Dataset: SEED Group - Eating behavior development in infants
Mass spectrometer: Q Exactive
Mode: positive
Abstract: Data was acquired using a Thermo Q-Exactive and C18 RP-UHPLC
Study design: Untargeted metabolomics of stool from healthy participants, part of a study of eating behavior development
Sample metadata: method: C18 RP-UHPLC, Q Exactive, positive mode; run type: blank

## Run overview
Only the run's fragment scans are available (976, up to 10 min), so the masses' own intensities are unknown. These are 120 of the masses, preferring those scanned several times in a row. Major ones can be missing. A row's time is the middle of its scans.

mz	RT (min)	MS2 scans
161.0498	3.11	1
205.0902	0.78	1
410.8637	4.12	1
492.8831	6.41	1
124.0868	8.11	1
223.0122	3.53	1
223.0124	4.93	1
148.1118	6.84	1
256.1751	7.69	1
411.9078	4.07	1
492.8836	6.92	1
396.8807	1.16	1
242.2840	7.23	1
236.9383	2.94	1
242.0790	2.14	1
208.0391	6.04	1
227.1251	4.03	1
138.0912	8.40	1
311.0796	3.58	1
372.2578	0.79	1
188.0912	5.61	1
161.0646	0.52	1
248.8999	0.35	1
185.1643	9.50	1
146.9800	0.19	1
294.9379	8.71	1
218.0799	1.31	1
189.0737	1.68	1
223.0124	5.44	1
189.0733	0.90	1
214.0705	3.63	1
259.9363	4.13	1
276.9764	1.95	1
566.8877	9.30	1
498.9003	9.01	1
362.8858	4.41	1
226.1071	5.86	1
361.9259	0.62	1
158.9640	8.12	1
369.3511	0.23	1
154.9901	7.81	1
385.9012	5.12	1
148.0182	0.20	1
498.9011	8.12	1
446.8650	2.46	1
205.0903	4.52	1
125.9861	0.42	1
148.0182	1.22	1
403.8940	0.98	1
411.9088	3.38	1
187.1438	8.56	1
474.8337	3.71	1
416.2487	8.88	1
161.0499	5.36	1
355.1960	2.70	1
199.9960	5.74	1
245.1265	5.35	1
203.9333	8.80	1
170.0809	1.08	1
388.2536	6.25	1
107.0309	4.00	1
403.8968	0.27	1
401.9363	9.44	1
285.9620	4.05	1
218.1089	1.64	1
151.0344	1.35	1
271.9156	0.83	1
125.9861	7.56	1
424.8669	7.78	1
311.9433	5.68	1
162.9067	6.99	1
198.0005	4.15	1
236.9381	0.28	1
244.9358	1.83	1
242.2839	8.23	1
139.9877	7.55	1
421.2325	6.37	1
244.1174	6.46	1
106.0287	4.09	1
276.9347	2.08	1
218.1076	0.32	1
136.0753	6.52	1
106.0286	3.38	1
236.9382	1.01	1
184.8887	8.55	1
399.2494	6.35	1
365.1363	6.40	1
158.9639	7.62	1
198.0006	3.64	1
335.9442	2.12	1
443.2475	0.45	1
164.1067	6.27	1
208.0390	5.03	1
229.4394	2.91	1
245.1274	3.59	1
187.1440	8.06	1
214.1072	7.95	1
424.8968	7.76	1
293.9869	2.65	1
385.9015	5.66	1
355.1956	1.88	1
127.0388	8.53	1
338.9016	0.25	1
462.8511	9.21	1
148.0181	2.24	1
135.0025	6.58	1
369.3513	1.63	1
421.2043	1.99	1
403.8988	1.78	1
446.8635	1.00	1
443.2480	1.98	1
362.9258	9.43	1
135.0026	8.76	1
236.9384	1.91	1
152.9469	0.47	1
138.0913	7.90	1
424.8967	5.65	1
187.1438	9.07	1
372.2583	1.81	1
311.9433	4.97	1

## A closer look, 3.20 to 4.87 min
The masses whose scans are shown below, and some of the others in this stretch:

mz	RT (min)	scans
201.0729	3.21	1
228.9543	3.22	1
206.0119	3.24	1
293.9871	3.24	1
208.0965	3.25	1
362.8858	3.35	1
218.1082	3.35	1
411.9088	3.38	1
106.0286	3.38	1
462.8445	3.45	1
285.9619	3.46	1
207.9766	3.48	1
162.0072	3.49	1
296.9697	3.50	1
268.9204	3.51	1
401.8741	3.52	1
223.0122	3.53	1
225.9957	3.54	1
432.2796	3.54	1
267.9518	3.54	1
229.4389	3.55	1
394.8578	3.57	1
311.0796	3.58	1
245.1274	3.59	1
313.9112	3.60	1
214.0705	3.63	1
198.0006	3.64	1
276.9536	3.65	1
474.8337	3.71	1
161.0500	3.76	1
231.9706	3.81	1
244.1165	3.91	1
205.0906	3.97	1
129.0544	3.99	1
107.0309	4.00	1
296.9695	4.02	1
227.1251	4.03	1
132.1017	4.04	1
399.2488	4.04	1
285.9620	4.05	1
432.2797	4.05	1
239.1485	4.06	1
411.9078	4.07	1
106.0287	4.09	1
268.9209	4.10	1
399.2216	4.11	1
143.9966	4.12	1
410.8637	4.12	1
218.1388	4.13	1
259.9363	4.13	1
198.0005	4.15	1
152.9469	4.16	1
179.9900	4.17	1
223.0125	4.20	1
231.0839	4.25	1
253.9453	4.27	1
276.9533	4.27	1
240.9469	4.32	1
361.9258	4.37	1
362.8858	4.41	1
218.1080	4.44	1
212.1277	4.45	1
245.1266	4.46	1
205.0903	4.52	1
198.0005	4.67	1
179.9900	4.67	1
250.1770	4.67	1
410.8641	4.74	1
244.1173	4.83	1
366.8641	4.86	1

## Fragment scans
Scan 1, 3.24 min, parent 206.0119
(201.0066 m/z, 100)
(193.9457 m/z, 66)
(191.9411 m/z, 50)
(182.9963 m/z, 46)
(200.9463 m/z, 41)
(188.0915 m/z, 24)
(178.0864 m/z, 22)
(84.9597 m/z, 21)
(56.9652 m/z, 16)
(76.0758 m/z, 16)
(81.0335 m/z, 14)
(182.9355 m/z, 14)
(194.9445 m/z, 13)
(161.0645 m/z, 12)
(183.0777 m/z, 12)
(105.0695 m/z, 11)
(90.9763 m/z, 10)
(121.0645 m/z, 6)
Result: By mass alone: 81.0335 C5H5O+. No formula scored well. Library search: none.

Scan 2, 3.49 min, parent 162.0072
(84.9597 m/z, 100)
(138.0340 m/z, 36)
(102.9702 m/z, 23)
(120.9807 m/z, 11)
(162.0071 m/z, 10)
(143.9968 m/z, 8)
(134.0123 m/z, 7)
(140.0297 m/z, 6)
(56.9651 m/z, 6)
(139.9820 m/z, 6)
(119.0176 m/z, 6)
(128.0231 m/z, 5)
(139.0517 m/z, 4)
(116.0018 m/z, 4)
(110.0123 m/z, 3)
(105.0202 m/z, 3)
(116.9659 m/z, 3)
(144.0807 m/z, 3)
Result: Reads as metal adduct ion. Estimated probability 0.64.

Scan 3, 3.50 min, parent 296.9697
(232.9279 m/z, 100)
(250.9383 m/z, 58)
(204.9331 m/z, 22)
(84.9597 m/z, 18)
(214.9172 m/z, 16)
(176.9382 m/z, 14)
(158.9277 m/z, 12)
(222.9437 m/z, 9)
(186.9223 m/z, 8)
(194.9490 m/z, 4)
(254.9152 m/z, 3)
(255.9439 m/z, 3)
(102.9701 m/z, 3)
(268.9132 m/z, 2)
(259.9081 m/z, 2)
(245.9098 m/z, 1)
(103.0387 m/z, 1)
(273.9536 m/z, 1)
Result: Reads as inorganic or metal-containing ion. Estimated probability 0.80.

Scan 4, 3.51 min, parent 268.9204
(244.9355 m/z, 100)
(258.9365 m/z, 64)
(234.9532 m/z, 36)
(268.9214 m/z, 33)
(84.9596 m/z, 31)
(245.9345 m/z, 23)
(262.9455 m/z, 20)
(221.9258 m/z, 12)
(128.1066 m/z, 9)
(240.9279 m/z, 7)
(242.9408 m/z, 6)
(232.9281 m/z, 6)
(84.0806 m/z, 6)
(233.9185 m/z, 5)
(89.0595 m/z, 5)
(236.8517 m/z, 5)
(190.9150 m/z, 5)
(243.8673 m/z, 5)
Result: Reads as inorganic or metal-containing ion. Estimated probability 0.80.

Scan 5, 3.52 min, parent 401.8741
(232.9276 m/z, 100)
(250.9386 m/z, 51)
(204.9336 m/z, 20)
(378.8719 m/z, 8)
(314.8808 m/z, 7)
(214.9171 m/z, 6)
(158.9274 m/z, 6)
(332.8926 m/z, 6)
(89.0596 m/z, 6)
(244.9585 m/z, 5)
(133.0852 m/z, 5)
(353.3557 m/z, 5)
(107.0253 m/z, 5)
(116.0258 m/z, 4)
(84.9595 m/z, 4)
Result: Reads as inorganic or metal-containing ion. Estimated probability 0.80.

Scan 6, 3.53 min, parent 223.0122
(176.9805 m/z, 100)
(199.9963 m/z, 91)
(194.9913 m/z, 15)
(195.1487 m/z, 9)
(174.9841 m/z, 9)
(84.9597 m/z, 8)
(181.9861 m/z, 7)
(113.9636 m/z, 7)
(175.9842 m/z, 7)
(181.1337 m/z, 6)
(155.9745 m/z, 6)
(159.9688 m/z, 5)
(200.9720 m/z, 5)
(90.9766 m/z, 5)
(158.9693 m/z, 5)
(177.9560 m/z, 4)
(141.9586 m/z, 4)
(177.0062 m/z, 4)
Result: Reads as inorganic or metal-containing ion. A better scan would help confirm this. Estimated probability 0.78.

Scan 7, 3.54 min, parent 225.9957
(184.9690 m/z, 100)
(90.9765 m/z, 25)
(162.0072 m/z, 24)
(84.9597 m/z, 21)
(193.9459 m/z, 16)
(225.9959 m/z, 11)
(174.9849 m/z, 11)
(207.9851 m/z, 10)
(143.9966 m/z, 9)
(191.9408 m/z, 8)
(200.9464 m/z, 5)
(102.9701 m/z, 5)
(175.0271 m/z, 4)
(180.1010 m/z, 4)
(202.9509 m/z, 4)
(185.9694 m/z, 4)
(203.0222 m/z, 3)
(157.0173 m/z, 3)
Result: Reads as inorganic or metal-containing ion. Estimated probability 0.80.

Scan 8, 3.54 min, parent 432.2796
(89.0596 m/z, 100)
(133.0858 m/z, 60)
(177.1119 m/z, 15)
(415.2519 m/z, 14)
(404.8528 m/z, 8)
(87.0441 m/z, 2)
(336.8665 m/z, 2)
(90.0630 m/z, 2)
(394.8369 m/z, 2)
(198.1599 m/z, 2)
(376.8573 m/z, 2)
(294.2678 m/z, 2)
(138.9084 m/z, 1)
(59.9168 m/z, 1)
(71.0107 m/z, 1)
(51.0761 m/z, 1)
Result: Fragments: 415.2519 C18H39O10+, 177.1119 C8H17O4+, 133.0858 C6H13O3+, 89.0596 C4H9O2+. [M+NH4]+ of C18H38O10, probably Nonaethylene glycol, OCCOCCOCCOCCOCCOCCOCCOCCOCCO. Estimated probability 0.87. Likely class: Organooxygen compounds.
Chance of each structure for C18H38O10 [M+NH4]+: Nonaethylene glycol, OCCOCCOCCOCCOCCOCCOCCOCCOCCO (87%) | none of these (13%)

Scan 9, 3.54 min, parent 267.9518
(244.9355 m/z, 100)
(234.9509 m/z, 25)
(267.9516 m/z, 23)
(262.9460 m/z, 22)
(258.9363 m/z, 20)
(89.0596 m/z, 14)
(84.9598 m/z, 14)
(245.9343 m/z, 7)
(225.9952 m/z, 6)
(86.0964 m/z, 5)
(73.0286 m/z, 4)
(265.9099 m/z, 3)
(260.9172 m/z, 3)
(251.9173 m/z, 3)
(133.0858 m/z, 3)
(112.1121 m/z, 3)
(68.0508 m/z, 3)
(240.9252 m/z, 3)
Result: Reads as inorganic or metal-containing ion. Estimated probability 0.80.

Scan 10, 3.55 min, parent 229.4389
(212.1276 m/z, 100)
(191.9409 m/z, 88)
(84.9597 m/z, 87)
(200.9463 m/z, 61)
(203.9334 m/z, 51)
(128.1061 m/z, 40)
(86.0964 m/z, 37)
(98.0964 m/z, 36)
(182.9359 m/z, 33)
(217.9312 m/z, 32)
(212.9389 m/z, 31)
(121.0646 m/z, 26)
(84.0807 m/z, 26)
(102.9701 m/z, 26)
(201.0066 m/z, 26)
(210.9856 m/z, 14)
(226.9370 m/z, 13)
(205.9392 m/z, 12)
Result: No formula scored well. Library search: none.

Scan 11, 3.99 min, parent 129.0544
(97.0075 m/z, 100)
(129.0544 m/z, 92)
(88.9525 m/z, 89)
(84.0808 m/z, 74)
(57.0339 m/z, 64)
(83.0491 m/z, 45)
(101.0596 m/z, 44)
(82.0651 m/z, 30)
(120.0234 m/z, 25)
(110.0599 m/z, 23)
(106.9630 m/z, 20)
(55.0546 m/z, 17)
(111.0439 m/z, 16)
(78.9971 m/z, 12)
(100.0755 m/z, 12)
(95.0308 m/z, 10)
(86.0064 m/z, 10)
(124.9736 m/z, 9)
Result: Losses from the precursor: H2O to 111.0439, CO to 101.0596, CH2O2 to 83.0491, C2H2O3 to 55.0546. By mass alone: 83.0491 C5H7O+, 57.0339 C3H5O+, 55.0546 C4H7+. No formula scored well. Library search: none.

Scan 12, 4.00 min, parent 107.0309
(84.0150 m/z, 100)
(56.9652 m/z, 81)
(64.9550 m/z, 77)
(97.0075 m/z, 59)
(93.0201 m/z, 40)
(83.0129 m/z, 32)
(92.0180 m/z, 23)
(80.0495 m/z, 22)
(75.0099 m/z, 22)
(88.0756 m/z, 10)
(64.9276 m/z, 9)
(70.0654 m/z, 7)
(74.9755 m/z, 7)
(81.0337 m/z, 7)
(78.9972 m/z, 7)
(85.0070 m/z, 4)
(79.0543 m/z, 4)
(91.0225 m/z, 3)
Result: No formula scored well. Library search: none.

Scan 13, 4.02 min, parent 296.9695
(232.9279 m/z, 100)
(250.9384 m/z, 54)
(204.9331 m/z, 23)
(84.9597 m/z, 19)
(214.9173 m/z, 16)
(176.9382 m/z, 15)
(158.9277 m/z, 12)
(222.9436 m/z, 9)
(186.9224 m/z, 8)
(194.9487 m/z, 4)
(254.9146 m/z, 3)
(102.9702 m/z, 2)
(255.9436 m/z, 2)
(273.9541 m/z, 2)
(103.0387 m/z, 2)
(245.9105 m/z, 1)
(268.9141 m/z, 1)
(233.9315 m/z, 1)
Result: Reads as inorganic or metal-containing ion. Estimated probability 0.80.

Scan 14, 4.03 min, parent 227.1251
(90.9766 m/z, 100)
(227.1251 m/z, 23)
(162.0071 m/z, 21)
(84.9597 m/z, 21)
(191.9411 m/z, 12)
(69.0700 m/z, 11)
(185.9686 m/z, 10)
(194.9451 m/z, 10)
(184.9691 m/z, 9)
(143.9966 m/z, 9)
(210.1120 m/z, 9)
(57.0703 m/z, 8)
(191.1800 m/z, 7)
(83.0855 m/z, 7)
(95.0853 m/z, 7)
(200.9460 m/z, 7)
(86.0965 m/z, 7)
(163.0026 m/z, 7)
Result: Tentative composition C10H20NaO4+. Another ion of the same compound would help confirm this. Much of the strong signal is not assigned to this ion.

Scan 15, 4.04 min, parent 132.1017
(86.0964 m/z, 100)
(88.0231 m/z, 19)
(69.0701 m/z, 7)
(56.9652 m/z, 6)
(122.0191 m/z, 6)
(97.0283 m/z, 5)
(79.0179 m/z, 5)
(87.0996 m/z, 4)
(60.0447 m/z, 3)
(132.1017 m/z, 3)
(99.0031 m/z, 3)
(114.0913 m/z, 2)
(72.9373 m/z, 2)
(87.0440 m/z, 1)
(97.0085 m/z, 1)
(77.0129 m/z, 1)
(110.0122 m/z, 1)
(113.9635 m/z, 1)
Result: Losses from the precursor: CH2O2 to 86.0964. Assigned ions: 86.0964 C5H12N+, 69.0701 C5H9+. [M+H]+ of C6H13NO2; a weak lead is Leucine, CC(C)CC(N)C(=O)O or something close to it. Estimated probability 0.50. Likely class: Carboxylic acids and derivatives.

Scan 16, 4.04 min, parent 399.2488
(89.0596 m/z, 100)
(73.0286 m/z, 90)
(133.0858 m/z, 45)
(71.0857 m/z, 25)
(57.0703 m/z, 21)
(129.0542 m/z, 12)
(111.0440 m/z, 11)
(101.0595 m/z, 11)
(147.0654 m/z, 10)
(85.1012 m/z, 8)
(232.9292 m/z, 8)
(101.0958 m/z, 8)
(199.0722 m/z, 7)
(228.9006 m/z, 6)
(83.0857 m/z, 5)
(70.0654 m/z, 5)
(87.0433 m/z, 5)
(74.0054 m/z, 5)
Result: Assigned ions: 89.0596 C4H9O2+, 73.0286 C3H5O2+. [M+H]+ of C18H39O7P; probably Tri(butoxyethyl)phosphate, CCCCOCCOP(=O)(OCCOCCCC)OCCOCCCC or a near isomer. Estimated probability 0.90.
Chance of each structure for C18H39O7P [M+H]+: Tri(butoxyethyl)phosphate, CCCCOCCOP(=O)(OCCOCCCC)OCCOCCCC (41%) | none of these (59%)

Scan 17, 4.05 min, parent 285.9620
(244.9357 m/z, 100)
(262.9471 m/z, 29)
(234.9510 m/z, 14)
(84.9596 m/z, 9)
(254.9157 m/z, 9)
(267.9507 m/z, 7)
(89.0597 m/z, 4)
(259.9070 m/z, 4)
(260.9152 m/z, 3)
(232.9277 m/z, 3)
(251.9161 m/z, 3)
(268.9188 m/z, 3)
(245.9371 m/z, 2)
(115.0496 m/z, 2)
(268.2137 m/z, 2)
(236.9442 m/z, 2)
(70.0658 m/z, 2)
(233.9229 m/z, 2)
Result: Reads as inorganic or metal-containing ion. Estimated probability 0.80.

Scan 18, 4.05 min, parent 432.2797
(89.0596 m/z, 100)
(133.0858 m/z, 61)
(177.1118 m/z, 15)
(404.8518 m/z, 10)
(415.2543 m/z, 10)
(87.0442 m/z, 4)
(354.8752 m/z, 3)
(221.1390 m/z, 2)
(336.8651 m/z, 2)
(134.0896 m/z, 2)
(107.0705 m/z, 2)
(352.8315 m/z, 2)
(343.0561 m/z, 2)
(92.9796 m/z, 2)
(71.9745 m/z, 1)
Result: Assigned product ions: 177.1118 C8H17O4+, 133.0858 C6H13O3+, 89.0596 C4H9O2+. [M+NH4]+ of C18H38O10, probably Nonaethylene glycol, OCCOCCOCCOCCOCCOCCOCCOCCOCCO. Estimated probability 0.87. Likely class: Organooxygen compounds.
Chance of each structure for C18H38O10 [M+NH4]+: Nonaethylene glycol, OCCOCCOCCOCCOCCOCCOCCOCCOCCO (87%) | none of these (13%)

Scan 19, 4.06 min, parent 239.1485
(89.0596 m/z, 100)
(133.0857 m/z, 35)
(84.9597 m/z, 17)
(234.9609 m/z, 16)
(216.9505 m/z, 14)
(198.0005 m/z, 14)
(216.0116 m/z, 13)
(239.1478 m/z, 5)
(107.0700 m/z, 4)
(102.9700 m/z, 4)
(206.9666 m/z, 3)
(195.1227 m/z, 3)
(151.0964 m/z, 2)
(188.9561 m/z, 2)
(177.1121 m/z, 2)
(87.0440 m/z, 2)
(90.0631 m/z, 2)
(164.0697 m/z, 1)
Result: Peaks explained: 133.0857 C6H13O3+, 89.0596 C4H9O2+. [M+H]+ of C10H22O6, probably pentaethylene glycol, OCCOCCOCCOCCOCCO. Estimated probability 0.87. Likely class: Organooxygen compounds.
Chance of each structure for C10H22O6 [M+H]+: pentaethylene glycol, OCCOCCOCCOCCOCCO (87%) | none of these (13%)

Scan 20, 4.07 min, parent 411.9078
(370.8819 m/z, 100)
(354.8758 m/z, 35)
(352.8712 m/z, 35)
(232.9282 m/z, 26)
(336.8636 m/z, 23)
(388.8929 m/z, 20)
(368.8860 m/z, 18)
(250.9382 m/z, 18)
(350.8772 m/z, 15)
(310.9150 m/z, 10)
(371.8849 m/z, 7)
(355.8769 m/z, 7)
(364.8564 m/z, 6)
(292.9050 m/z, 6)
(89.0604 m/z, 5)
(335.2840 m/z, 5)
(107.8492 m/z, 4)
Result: Reads as inorganic or metal-containing ion. Estimated probability 0.80.

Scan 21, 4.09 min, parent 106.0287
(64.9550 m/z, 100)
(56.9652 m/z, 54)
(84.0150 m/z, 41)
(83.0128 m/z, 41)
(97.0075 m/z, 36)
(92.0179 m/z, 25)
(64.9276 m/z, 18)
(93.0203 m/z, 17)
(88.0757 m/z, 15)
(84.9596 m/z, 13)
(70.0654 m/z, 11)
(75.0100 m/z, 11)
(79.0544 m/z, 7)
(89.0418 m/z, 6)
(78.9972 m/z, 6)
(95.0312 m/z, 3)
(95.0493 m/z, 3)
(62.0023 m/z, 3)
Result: No formula scored well. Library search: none.

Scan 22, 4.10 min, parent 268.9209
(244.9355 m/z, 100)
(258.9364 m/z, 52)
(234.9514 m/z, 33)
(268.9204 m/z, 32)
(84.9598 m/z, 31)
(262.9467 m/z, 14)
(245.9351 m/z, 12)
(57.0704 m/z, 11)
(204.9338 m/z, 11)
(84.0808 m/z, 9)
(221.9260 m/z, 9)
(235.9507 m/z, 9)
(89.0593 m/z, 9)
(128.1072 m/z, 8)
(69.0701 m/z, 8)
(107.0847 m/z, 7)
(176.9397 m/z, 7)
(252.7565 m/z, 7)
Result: Reads as inorganic or metal-containing ion. Estimated probability 0.80.

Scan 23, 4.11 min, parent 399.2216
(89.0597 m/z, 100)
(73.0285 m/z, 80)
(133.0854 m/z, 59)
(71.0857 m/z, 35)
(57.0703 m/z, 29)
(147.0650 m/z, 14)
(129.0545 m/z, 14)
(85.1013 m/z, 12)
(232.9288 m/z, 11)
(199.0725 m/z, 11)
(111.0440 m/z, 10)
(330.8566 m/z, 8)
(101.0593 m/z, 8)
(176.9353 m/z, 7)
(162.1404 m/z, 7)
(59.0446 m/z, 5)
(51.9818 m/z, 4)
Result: Assigned ions: 89.0597 C4H9O2+, 73.0285 C3H5O2+. Tentative composition C17H35O10+. Estimated probability 0.63.
Chance of each structure for C17H34O10 [M+H]+: O=C(O)CCOCCOCCOCCOCCOCCOCCOCCO (36%) | none of these (64%)

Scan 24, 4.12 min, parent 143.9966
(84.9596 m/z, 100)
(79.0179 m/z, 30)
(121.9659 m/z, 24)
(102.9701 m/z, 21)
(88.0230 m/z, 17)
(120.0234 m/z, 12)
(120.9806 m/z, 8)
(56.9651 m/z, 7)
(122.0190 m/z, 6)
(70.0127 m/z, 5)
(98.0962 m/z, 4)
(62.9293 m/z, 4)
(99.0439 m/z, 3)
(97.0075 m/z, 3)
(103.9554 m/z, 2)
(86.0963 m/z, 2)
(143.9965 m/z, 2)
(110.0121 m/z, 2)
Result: Reads as inorganic or metal-containing ion. Estimated probability 0.80.

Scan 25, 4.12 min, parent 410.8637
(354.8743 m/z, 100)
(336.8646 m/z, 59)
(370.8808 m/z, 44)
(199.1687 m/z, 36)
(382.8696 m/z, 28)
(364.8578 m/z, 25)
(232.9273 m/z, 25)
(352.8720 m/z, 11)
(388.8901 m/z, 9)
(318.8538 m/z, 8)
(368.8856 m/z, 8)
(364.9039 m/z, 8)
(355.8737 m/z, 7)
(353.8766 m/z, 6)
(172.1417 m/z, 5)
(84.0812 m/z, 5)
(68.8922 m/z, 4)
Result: Reads as inorganic or metal-containing ion. Estimated probability 0.80.

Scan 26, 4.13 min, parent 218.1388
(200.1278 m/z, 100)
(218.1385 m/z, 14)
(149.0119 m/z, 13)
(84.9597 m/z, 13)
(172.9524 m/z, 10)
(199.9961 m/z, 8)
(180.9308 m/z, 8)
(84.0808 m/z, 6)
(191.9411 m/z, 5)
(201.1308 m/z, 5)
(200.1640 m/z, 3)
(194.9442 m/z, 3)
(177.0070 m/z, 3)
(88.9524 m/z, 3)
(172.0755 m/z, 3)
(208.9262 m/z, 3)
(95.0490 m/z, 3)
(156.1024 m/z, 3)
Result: Losses from the precursor: H2O to 200.1278. Fragments: 200.1278 C10H18NO3+, 84.0808 C5H10N+. Tentative composition C10H20NO4+. Estimated probability 0.86.

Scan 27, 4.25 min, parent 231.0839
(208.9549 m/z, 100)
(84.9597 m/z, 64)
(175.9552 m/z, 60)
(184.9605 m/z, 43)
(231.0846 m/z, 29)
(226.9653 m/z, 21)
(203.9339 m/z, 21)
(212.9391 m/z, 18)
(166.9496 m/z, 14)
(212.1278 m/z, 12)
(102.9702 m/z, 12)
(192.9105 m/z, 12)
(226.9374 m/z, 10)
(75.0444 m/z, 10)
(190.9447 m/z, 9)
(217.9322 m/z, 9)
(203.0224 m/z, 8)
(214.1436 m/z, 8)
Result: By mass alone: 75.0444 C3H7O2+. No formula scored well. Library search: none.

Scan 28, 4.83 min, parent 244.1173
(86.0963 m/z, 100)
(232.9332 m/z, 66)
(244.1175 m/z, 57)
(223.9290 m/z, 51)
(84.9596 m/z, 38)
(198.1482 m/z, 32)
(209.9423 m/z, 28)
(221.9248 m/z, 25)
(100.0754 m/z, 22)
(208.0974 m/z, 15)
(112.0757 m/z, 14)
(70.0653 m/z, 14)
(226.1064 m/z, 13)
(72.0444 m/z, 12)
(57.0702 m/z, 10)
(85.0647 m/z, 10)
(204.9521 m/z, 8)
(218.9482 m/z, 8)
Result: Losses from the precursor: H2O to 226.1064, 2 H2O to 208.0974, C5H8O4 to 112.0757. By mass alone: 112.0757 C6H10NO+, 86.0963 C5H12N+, 72.0444 C3H6NO+, 70.0653 C4H8N+, 57.0702 C4H9+. Commonly read as 86.0963 (leucine or isoleucine immonium), though other structures fit. No formula scored well. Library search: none.

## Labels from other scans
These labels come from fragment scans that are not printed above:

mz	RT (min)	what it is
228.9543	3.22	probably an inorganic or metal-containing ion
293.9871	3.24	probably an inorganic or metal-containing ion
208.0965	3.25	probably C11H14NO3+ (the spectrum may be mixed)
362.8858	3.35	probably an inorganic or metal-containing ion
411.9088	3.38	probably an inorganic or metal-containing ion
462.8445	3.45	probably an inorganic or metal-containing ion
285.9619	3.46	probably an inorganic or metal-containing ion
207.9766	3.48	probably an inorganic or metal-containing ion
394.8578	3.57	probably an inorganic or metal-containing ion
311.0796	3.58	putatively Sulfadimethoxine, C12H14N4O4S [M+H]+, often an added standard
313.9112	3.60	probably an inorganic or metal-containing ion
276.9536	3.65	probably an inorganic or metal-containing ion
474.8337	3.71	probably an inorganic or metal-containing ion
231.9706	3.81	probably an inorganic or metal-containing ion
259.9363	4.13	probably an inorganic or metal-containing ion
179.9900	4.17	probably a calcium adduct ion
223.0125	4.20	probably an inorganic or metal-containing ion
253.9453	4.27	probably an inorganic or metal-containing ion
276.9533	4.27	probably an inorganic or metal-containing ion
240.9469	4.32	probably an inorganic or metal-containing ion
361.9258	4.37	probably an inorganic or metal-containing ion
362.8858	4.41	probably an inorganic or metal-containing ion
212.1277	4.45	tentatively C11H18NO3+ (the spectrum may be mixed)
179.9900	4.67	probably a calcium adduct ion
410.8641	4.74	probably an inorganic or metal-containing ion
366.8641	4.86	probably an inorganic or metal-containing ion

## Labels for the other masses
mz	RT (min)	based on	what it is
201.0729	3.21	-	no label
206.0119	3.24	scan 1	no label
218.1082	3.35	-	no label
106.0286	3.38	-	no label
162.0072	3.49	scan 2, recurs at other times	probably a metal adduct ion (perhaps background, or a peak's tail)
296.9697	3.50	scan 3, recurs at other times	probably an inorganic or metal-containing ion (perhaps background, or a peak's tail)
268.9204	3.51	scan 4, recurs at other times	probably an inorganic or metal-containing ion (perhaps background, or a peak's tail)
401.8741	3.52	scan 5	probably an inorganic or metal-containing ion
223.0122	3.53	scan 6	probably an inorganic or metal-containing ion
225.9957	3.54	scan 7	probably an inorganic or metal-containing ion
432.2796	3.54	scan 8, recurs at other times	likely Nonaethylene glycol, C18H38O10 [M+NH4]+, usually a lab contaminant (perhaps background, or a peak's tail)
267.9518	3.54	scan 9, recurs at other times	probably an inorganic or metal-containing ion (perhaps background, or a peak's tail)
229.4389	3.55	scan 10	no label
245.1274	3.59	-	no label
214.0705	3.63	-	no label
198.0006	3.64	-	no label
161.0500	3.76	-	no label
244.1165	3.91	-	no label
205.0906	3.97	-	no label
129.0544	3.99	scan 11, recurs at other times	no label (perhaps background, or a peak's tail)
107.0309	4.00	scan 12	no label
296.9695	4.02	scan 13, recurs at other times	probably an inorganic or metal-containing ion (perhaps background, or a peak's tail)
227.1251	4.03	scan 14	tentatively C10H20NaO4+ (the spectrum may be mixed)
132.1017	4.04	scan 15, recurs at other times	tentatively Leucine or an isomer, C6H13NO2 [M+H]+ (perhaps background, or a peak's tail)
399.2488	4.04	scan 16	likely Tri(butoxyethyl)phosphate or an isomer, C18H39O7P [M+H]+, usually a lab contaminant
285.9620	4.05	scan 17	probably an inorganic or metal-containing ion
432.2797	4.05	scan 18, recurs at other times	likely Nonaethylene glycol, C18H38O10 [M+NH4]+, usually a lab contaminant (perhaps background, or a peak's tail)
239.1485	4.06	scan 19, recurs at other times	likely pentaethylene glycol, C10H22O6 [M+H]+, usually a lab contaminant (perhaps background, or a peak's tail)
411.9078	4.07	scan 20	probably an inorganic or metal-containing ion
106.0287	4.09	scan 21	no label
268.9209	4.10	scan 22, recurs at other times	probably an inorganic or metal-containing ion (perhaps background, or a peak's tail)
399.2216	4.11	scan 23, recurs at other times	tentatively C17H35O10+ (perhaps background, or a peak's tail)
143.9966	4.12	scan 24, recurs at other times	probably an inorganic or metal-containing ion (perhaps background, or a peak's tail)
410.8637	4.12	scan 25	probably an inorganic or metal-containing ion
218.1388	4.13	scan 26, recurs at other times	tentatively C10H20NO4+ (perhaps background, or a peak's tail)
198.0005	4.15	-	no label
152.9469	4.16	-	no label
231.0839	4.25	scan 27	no label
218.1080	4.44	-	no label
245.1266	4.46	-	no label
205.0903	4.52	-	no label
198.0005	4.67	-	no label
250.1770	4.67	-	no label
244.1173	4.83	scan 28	no label